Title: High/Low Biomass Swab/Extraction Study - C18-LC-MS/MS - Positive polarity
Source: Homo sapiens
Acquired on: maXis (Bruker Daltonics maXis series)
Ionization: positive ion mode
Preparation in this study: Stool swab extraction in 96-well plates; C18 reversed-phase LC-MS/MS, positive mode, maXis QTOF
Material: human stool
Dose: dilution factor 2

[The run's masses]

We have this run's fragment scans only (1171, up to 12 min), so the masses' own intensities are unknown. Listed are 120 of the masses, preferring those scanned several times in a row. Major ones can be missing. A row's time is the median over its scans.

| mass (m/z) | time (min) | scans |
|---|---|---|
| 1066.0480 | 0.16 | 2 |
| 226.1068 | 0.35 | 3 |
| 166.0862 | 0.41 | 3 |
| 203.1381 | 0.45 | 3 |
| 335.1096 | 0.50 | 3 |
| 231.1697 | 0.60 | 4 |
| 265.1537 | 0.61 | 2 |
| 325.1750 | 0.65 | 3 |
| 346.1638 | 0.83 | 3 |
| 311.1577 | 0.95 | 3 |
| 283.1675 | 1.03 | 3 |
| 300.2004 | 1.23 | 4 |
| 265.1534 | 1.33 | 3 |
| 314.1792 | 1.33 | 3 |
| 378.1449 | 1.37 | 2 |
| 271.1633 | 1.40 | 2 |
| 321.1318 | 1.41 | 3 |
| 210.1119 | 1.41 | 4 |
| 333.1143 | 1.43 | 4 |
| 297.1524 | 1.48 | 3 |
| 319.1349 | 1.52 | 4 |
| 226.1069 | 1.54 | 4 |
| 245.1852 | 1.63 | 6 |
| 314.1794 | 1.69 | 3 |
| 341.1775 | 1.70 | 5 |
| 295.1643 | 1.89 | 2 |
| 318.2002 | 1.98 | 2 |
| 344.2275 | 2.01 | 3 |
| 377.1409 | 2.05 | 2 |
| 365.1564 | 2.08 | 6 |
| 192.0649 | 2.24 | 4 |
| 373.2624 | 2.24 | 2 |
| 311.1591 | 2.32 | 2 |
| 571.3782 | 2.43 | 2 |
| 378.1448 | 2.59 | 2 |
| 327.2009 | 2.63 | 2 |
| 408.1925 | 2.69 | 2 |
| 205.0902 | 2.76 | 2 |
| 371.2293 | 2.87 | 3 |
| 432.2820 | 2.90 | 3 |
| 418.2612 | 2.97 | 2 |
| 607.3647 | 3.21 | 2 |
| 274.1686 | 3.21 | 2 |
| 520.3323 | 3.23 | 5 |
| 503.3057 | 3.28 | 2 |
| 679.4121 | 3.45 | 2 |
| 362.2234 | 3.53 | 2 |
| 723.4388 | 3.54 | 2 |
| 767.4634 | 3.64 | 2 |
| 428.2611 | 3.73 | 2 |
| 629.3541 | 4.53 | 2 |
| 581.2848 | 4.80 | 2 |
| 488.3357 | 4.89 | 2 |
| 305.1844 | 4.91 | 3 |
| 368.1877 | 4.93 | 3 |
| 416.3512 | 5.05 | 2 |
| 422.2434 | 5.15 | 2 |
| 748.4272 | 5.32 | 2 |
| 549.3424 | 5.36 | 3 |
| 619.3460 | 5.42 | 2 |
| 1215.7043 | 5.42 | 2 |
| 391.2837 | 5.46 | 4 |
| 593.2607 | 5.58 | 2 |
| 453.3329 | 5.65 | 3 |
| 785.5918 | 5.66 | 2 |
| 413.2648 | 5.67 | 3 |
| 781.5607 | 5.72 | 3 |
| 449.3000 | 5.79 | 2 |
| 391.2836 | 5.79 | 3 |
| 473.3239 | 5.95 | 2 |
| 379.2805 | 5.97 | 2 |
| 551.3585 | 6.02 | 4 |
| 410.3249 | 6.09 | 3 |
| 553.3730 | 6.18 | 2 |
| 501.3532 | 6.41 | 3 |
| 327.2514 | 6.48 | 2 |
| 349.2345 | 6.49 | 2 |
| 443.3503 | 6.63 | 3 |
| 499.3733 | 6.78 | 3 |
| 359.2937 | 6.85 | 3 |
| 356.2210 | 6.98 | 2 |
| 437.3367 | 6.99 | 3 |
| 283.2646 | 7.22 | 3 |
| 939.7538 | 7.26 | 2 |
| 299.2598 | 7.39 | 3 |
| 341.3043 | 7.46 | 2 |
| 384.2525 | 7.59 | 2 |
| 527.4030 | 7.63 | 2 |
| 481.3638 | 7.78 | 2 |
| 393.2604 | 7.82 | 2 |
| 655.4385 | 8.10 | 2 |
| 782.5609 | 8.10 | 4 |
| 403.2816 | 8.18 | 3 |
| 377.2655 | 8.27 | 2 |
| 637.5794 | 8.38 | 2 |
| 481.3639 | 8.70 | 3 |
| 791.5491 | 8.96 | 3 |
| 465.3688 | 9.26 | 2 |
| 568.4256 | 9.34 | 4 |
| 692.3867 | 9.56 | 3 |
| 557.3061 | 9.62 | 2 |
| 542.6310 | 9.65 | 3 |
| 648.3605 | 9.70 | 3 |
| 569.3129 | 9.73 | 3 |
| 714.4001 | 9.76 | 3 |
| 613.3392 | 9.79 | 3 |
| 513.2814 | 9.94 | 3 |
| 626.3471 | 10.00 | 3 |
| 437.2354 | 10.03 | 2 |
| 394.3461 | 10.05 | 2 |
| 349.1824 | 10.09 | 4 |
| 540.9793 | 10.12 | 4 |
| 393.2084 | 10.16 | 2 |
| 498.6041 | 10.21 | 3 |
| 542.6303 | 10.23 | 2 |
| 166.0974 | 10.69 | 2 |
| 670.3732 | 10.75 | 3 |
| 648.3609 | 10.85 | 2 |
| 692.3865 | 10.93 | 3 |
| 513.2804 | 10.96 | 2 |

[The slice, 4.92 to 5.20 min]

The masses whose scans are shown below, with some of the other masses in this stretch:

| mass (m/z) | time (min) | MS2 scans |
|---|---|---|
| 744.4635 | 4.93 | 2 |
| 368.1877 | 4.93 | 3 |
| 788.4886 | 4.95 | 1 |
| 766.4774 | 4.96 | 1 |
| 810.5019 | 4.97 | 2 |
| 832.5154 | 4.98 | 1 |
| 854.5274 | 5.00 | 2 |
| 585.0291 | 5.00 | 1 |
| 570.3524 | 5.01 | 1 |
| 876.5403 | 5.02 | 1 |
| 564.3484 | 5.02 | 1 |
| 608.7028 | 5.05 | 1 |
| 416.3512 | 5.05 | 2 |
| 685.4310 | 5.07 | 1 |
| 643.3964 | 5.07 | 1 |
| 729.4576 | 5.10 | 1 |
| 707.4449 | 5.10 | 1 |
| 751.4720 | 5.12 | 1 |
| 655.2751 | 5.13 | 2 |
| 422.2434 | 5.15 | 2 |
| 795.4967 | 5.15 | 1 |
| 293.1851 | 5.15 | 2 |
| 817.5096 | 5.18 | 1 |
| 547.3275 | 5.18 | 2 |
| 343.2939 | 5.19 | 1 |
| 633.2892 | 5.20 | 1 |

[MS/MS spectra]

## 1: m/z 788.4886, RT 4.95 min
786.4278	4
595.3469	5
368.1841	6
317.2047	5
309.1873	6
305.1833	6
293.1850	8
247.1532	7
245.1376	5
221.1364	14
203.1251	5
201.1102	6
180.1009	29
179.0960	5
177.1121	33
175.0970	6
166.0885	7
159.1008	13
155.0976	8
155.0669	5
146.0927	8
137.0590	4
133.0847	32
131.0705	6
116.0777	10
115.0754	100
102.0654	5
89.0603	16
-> Low-mass fragments fit 131.0705 C6H11O3+, 115.0754 C6H11O2+.

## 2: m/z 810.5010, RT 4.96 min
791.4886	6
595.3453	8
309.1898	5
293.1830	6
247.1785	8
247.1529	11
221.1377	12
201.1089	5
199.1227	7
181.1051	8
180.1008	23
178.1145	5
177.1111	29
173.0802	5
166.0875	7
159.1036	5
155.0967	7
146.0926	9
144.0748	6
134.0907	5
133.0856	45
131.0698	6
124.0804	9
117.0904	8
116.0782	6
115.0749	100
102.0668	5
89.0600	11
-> Low-mass fragments fit 133.0856 C6H13O3+, 131.0698 C6H11O3+, 115.0749 C6H11O2+, 89.0600 C4H9O2+. Commonly read as 133.0856 (polyethylene glycol unit), though other structures fit.

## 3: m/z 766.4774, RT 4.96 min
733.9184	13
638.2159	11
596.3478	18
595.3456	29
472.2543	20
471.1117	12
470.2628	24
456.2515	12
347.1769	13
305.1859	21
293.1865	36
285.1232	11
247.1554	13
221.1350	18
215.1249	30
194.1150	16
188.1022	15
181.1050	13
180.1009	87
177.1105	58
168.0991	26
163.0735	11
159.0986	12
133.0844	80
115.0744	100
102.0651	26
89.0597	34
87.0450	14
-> Low-mass fragments fit 102.0651 C3H8N3O+, 89.0597 C4H9O2+. Commonly read as 89.0597 (polyethylene glycol unit), though other structures fit.

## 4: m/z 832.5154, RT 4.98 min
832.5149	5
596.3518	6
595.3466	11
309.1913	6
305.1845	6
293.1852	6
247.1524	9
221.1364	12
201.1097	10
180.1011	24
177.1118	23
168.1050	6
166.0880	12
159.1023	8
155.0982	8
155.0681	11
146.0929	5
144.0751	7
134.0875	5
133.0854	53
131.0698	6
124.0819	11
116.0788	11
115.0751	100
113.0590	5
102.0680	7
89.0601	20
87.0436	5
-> Low-mass fragments fit 133.0854 C6H13O3+, 131.0698 C6H11O3+, 115.0751 C6H11O2+, 89.0601 C4H9O2+, 87.0436 C4H7O2+. Commonly read as 133.0854 (polyethylene glycol unit), 89.0601 (polyethylene glycol unit), though other structures fit.

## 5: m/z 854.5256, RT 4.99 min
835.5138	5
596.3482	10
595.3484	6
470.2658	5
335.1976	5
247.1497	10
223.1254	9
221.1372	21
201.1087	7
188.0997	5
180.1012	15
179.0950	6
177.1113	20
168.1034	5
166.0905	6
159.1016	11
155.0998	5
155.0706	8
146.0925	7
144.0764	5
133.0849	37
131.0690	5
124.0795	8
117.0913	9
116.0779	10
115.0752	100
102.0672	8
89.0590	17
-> The ion is C38H80NO19+. Estimated probability 0.91.
Peaks: 221.1372 C10H21O5+; 180.1012 C10H14NO2+; 177.1113 C8H17O4+; 159.1016 C8H15O3+; 155.0706 C8H11O3+; 133.0849 C6H13O3+; 131.0690 C6H11O3+; 117.0913 C6H13O2+; 115.0752 C6H11O2+; 89.0590 C4H9O2+
Chance of each structure for C38H76O19 [M+NH4]+: C=COCCOCCOCCOCCOCCOCCOCCOCCOCCOCCOCCOCCOCCOCCOCCOCCOCCOCCO: 11%; CCCC(=O)OCCOCCOCCOCCOCCOCCOCCOCCOCCOCCOCCOCCOCCOCCOCCOCCOCCO (in silico): 4%; none of these: 85%

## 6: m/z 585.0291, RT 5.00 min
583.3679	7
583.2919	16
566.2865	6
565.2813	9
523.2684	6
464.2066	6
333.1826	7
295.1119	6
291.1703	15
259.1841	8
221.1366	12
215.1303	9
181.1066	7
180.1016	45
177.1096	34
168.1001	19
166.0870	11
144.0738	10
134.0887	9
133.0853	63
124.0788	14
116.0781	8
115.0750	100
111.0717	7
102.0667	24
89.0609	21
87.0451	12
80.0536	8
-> Low-mass fragments fit 133.0853 C6H13O3+, 115.0750 C6H11O2+. Commonly read as 133.0853 (polyethylene glycol unit), though other structures fit.

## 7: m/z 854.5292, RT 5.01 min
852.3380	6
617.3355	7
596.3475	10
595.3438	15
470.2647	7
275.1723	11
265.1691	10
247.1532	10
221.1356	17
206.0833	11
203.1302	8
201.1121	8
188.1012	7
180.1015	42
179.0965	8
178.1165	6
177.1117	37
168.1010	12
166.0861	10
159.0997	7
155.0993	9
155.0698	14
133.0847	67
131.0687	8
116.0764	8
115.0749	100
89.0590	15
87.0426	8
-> The ion is C38H80NO19+. Estimated probability 0.91.
Peaks: 247.1532 C12H23O5+; 201.1121 C10H17O4+; 180.1015 C10H14NO2+; 177.1117 C8H17O4+; 168.1010 C9H14NO2+; 166.0861 C9H12NO2+; 155.0698 C8H11O3+; 133.0847 C6H13O3+; 115.0749 C6H11O2+; 89.0590 C4H9O2+

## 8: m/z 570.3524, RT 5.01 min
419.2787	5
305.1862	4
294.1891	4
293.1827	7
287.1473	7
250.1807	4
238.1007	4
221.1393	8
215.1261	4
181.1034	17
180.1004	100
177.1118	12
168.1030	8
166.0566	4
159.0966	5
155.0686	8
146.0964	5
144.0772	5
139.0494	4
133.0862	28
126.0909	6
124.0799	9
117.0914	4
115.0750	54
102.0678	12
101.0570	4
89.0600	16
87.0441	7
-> Low-mass fragments fit 133.0862 C6H13O3+, 126.0909 C7H12NO+, 115.0750 C6H11O2+, 89.0600 C4H9O2+, 87.0441 C4H7O2+. Commonly read as 133.0862 (polyethylene glycol unit), 89.0600 (polyethylene glycol unit), though other structures fit.

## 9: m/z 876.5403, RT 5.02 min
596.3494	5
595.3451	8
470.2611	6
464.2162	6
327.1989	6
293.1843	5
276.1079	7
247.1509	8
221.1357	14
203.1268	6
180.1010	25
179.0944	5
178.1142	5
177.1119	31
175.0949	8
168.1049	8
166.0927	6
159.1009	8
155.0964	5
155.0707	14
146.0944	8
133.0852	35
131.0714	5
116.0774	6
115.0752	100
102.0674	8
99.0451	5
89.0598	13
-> Low-mass fragments fit 159.1009 C8H15O3+, 115.0752 C6H11O2+, 89.0598 C4H9O2+.

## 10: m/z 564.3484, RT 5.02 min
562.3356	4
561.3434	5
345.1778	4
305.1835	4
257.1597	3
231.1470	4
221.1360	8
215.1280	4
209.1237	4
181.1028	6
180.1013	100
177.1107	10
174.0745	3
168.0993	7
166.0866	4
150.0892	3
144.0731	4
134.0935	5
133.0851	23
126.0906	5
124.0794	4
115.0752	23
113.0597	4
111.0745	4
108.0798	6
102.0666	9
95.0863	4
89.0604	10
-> Low-mass fragments fit 115.0752 C6H11O2+, 108.0798 C7H10N+.

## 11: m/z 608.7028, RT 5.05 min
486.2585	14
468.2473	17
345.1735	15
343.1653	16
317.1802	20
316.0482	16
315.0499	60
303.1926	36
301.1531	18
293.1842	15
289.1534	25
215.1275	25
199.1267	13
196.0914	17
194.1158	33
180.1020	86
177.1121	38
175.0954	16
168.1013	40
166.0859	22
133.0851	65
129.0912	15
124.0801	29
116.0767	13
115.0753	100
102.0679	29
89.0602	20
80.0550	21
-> Low-mass fragments fit 129.0912 C7H13O2+, 115.0753 C6H11O2+.

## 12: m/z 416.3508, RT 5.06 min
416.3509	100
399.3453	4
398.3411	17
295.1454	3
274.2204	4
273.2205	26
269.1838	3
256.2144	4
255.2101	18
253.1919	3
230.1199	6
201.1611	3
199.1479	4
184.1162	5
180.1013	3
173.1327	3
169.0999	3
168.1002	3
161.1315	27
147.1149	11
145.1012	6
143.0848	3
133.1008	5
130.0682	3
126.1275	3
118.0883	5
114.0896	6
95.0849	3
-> [M+H]+ of C27H45NO2, probably Tomatidine, CC1CCC2(NC1)OC1CC3C4CCC5CC(O)CCC5(C)C4CCC3(C)C1C2C. Estimated probability 0.85. Likely class: Steroids and steroid derivatives.
Peaks: 416.3509 C27H46NO2+ (precursor); 398.3411 C27H44NO+ loss of H2O; 273.2205 C19H29O+ loss of C8H17NO; 255.2101 C19H27+ loss of C8H19NO2; 199.1479 C15H19+; 180.1013 C10H14NO2+; 173.1327 C13H17+; 169.0999 C13H13+; 161.1315 C12H17+; 145.1012 C11H13+; 143.0848 C11H11+; 133.1008 C10H13+; 126.1275 C8H16N+; 95.0849 C7H11+
Chance of each structure for C27H45NO2 [M+H]+: Tomatidine, CC1CCC2(NC1)OC1CC3C4CCC5CC(O)CCC5(C)C4CCC3(C)C1C2C: 85%; none of these: 15%

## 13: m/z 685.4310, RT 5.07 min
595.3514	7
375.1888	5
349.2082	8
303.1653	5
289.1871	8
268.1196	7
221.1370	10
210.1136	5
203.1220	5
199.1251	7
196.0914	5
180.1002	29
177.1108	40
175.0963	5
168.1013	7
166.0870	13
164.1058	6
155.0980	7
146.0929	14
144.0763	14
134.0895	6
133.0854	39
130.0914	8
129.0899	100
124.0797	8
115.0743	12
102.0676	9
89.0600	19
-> Low-mass fragments fit 144.0763 C5H10N3O2+, 133.0854 C6H13O3+, 89.0600 C4H9O2+. Commonly read as 133.0854 (polyethylene glycol unit), 89.0600 (polyethylene glycol unit), though other structures fit.

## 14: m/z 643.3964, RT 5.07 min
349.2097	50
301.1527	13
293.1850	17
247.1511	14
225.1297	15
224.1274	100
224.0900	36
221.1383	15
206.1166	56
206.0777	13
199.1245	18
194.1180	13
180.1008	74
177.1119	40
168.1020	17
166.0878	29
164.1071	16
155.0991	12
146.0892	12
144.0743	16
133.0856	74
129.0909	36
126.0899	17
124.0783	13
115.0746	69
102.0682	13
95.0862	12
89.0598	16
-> Low-mass fragments fit 168.1020 C9H14NO2+, 164.1071 C10H14NO+, 133.0856 C6H13O3+, 129.0909 C7H13O2+, 89.0598 C4H9O2+. Commonly read as 133.0856 (polyethylene glycol unit), 89.0598 (polyethylene glycol unit), though other structures fit.

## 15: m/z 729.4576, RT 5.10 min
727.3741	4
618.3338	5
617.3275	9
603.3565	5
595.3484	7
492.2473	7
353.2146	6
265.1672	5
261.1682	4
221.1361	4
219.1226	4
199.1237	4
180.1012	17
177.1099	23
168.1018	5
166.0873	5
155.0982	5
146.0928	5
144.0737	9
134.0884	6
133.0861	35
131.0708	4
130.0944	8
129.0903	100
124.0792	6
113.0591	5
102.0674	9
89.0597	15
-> Low-mass fragments fit 133.0861 C6H13O3+, 89.0597 C4H9O2+. Commonly read as 133.0861 (polyethylene glycol unit), though other structures fit.

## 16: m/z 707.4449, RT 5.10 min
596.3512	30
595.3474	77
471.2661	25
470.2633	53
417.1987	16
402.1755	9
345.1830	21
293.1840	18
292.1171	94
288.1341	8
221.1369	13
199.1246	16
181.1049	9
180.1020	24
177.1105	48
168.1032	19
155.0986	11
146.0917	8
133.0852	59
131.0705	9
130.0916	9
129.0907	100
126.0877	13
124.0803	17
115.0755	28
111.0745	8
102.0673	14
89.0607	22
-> Low-mass fragments fit 146.0917 C5H12N3O2+, 131.0705 C6H11O3+, 129.0907 C7H13O2+, 115.0755 C6H11O2+.

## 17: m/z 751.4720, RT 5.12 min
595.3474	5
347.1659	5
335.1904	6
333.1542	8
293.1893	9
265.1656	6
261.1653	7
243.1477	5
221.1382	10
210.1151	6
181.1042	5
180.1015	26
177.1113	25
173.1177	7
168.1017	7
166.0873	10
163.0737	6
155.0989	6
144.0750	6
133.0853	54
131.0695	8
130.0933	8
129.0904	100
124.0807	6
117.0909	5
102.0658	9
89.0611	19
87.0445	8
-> Low-mass fragments fit 168.1017 C9H14NO2+, 133.0853 C6H13O3+, 129.0904 C7H13O2+, 117.0909 C6H13O2+, 102.0658 C3H8N3O+. Commonly read as 133.0853 (polyethylene glycol unit), though other structures fit.

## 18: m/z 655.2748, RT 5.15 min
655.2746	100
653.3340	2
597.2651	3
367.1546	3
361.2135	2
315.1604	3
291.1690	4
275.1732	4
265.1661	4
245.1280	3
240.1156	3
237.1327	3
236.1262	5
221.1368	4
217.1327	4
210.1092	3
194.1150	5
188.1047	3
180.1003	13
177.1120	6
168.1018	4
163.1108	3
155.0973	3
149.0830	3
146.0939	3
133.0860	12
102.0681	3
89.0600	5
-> Tentative composition C34H40N4NaO8+. Another ion of the same compound would help confirm this. Estimated probability 0.64.
Peaks: 655.2746 C34H40N4NaO8+ (precursor); 597.2651 C32H38N4NaO6+ loss of C2H2O2; 367.1546 C23H19N4O+; 291.1690 C16H23N2O3+; 217.1327 C13H17N2O+; 210.1092 C9H17NNaO3+; 194.1150 C9H17NNaO2+; 188.1047 C10H15NNaO+; 168.1018 C9H14NO2+; 163.1108 C11H15O+; 149.0830 C9H11NO+•; 146.0939 C8H13NNa+

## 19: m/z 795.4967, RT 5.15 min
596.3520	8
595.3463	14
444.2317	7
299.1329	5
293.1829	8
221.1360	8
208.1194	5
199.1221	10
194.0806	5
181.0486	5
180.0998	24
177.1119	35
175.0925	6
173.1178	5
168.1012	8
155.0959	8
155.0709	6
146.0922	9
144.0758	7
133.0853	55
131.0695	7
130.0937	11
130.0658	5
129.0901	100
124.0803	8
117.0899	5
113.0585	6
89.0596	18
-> Low-mass fragments fit 144.0758 C5H10N3O2+, 133.0853 C6H13O3+, 89.0596 C4H9O2+. Commonly read as 133.0853 (polyethylene glycol unit), 89.0596 (polyethylene glycol unit), though other structures fit.

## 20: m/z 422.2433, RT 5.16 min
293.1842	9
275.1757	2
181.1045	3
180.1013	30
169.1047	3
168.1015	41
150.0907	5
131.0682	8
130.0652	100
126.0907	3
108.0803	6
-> Likely formula C25H31N3O3 ([M+H]+, ion C25H32N3O3+). Estimated probability 0.90.
Peaks: 293.1842 C16H25N2O3+ loss of C9H7N; 180.1013 C10H14NO2+; 168.1015 C9H14NO2+; 150.0907 C9H12NO+; 130.0652 C9H8N+; 108.0803 C7H10N+

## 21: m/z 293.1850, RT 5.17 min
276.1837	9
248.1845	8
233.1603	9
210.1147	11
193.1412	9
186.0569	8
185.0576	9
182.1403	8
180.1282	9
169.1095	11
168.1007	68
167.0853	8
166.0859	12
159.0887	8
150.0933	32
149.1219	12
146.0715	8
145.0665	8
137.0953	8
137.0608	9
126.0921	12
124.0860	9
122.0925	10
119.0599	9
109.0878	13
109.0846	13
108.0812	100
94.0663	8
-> Likely formula C16H24N2O3 ([M+H]+, ion C16H25N2O3+). Estimated probability 0.79.
Peaks: 210.1147 C14H14N2+•; 168.1007 C9H14NO2+ loss of C7H11NO; 167.0853 C13H11+; 166.0859 C9H12NO2+ loss of C7H13NO; 137.0953 C9H13O+ loss of C7H12N2O2; 119.0599 C7H7N2+ loss of C9H18O3; 108.0812 C7H10N+ loss of C9H15NO3

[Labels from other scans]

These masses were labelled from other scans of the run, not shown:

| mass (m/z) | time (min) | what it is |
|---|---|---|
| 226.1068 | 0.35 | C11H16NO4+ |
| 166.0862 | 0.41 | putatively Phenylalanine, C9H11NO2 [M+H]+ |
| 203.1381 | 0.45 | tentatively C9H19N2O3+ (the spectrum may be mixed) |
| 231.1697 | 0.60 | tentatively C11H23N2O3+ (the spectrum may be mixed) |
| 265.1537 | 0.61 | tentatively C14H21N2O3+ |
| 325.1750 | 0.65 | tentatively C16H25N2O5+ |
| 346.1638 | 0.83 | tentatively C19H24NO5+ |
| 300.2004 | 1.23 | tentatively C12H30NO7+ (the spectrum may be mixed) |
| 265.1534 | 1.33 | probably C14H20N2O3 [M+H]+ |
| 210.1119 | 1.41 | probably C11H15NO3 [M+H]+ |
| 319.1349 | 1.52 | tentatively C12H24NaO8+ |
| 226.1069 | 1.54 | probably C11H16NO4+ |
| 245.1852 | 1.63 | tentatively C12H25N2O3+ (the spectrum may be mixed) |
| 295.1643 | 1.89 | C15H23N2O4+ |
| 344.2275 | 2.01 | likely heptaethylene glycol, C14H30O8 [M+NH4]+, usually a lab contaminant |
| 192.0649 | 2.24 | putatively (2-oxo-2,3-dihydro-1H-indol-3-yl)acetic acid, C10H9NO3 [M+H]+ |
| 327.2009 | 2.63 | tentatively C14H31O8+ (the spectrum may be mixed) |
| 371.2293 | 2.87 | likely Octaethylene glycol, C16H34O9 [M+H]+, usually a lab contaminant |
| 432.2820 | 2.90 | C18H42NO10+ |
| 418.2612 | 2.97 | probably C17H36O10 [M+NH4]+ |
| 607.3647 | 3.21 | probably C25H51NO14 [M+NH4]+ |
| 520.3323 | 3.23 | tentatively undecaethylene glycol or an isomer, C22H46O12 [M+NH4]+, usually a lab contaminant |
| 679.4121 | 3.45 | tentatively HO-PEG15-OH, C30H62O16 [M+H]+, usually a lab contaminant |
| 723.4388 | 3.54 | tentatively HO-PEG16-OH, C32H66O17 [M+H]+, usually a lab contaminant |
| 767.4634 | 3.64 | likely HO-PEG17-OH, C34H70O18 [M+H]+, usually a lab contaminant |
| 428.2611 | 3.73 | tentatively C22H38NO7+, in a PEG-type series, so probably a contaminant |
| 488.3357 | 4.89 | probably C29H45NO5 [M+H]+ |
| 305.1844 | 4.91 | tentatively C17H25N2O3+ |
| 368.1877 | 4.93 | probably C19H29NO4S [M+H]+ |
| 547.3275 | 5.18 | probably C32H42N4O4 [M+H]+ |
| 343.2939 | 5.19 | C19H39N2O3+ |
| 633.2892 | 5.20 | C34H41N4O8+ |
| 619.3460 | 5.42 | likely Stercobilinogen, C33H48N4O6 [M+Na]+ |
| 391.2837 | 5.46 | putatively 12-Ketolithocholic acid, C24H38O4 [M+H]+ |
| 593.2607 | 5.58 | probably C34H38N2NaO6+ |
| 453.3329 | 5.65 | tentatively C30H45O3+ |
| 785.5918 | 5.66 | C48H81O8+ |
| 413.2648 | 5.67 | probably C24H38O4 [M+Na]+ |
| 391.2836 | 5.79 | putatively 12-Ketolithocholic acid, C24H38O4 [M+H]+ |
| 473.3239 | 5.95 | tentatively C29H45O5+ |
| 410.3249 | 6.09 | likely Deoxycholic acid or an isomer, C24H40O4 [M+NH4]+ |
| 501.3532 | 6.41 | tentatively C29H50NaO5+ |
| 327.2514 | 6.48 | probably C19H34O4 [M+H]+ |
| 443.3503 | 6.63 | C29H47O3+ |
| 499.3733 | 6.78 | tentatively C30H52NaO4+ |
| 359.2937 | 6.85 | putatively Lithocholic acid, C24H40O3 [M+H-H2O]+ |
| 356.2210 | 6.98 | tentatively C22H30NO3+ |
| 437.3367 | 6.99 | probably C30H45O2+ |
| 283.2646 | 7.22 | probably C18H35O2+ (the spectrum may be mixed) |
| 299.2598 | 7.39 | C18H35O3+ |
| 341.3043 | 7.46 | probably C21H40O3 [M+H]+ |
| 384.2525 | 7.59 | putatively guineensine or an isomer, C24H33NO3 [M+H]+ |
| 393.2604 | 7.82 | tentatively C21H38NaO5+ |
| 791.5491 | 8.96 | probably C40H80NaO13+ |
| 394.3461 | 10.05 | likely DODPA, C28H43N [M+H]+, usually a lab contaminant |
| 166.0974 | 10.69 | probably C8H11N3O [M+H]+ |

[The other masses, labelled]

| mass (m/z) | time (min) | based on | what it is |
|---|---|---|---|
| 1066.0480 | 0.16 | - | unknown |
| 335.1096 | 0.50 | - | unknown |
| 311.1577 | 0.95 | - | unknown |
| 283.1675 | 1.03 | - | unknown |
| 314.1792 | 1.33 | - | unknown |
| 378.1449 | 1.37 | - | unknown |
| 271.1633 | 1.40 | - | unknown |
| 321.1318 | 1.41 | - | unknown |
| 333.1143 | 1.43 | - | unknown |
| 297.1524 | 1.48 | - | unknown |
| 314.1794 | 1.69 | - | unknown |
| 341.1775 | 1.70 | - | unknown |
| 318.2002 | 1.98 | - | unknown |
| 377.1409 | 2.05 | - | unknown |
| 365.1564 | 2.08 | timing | probably [M+K]+ of the molecule that gives 344.2275 (likely heptaethylene glycol), usually a lab contaminant |
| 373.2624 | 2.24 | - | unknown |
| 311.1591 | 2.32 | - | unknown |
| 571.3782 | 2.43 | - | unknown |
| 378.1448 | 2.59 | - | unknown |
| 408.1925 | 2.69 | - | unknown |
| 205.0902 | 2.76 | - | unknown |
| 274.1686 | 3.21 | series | probably a PEG-type polymer or detergent, in a series with steps of C2H4O |
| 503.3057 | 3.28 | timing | probably [M+H]+ of the molecule that gives 520.3323 (tentatively undecaethylene glycol or an isomer), usually a lab contaminant |
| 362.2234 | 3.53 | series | probably a PEG-type polymer or detergent, in a series with steps of C2H4O |
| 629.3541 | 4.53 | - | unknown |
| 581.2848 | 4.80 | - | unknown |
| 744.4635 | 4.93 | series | probably a PEG-type polymer or detergent, in a series with steps of C2H4O |
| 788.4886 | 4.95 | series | probably a PEG-type polymer or detergent, in a series with steps of C2H4O |
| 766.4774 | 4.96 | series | probably a PEG-type polymer or detergent, in a series with steps of C2H4O |
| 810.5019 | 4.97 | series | probably a PEG-type polymer or detergent, in a series with steps of C2H4O |
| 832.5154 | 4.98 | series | probably a PEG-type polymer or detergent, in a series with steps of C2H4O |
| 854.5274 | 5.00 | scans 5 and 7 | C38H80NO19+, in a PEG-type series, so probably a contaminant |
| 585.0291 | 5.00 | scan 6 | unknown |
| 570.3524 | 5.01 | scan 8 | unknown |
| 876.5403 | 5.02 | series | probably a PEG-type polymer or detergent, in a series with steps of C2H4O |
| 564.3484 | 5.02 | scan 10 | unknown |
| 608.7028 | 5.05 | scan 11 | unknown |
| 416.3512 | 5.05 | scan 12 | likely Tomatidine, C27H45NO2 [M+H]+ |
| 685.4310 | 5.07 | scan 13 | unknown |
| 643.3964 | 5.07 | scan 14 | unknown |
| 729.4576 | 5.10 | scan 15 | unknown |
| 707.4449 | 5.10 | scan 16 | unknown |
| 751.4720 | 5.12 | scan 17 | unknown |
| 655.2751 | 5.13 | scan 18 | tentatively C34H40N4NaO8+ |
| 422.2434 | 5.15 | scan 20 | probably C25H31N3O3 [M+H]+ |
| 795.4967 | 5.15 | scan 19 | unknown |
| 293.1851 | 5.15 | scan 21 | probably C16H24N2O3 [M+H]+ |
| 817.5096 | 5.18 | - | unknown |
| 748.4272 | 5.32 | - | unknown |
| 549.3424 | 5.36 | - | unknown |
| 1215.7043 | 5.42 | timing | probably [2M+Na]+ of the molecule that gives 619.3460 (likely Stercobilinogen) |
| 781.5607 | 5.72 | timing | probably [2M+H]+ of the molecule that gives 391.2836 (putatively 12-Ketolithocholic acid) |
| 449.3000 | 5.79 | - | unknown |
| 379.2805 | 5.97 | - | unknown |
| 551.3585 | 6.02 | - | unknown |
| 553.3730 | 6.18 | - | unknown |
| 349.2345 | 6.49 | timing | probably [M+Na]+ of the molecule that gives 327.2514 (C19H34O4) |
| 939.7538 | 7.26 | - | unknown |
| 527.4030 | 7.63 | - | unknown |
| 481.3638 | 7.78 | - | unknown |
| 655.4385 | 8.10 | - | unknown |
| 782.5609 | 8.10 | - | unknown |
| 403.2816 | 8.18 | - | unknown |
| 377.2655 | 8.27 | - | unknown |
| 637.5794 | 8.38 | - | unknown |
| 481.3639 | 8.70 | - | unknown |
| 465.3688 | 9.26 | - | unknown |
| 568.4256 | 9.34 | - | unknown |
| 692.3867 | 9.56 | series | probably a PEG-type polymer or detergent, in a series with steps of C2H4O |
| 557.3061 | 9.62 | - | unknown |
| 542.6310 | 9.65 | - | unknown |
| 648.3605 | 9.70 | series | probably a PEG-type polymer or detergent, in a series with steps of C2H4O |
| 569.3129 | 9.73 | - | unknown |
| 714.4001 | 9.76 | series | probably a PEG-type polymer or detergent, in a series with steps of C2H4O |
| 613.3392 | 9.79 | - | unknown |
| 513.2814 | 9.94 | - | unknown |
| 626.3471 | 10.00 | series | probably a PEG-type polymer or detergent, in a series with steps of C2H4O |
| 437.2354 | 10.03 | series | probably a PEG-type polymer or detergent, in a series with steps of C2H4O |
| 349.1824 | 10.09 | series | probably a PEG-type polymer or detergent, in a series with steps of C2H4O |
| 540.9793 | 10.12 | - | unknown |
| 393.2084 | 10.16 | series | probably a PEG-type polymer or detergent, in a series with steps of C2H4O |
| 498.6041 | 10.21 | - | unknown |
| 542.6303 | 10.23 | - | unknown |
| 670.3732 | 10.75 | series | probably a PEG-type polymer or detergent, in a series with steps of C2H4O |
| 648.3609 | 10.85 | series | probably a PEG-type polymer or detergent, in a series with steps of C2H4O |
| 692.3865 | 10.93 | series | probably a PEG-type polymer or detergent, in a series with steps of C2H4O |
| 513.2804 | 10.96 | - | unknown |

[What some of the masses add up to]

- At 2.01 min, 2 masses probably come from one molecule, likely heptaethylene glycol (C14H30O8), usually a lab contaminant: 344.2275 [M+NH4]+ and 365.1564 [M+K]+.
- At 3.23 min, 2 masses probably come from one molecule, tentatively undecaethylene glycol or an isomer (C22H46O12), usually a lab contaminant: 520.3323 [M+NH4]+ and 503.3057 [M+H]+.
- At 5.42 min, 2 masses probably come from one molecule, likely Stercobilinogen (C33H48N4O6): 619.3460 [M+Na]+ and 1215.7043 [2M+Na]+.
- At 5.79 min, 2 masses probably come from one molecule, putatively 12-Ketolithocholic acid (C24H38O4): 391.2836 [M+H]+ and 781.5607 [2M+H]+.
- At 6.48 min, 2 masses probably come from one molecule, C19H34O4: 327.2514 [M+H]+ and 349.2345 [M+Na]+.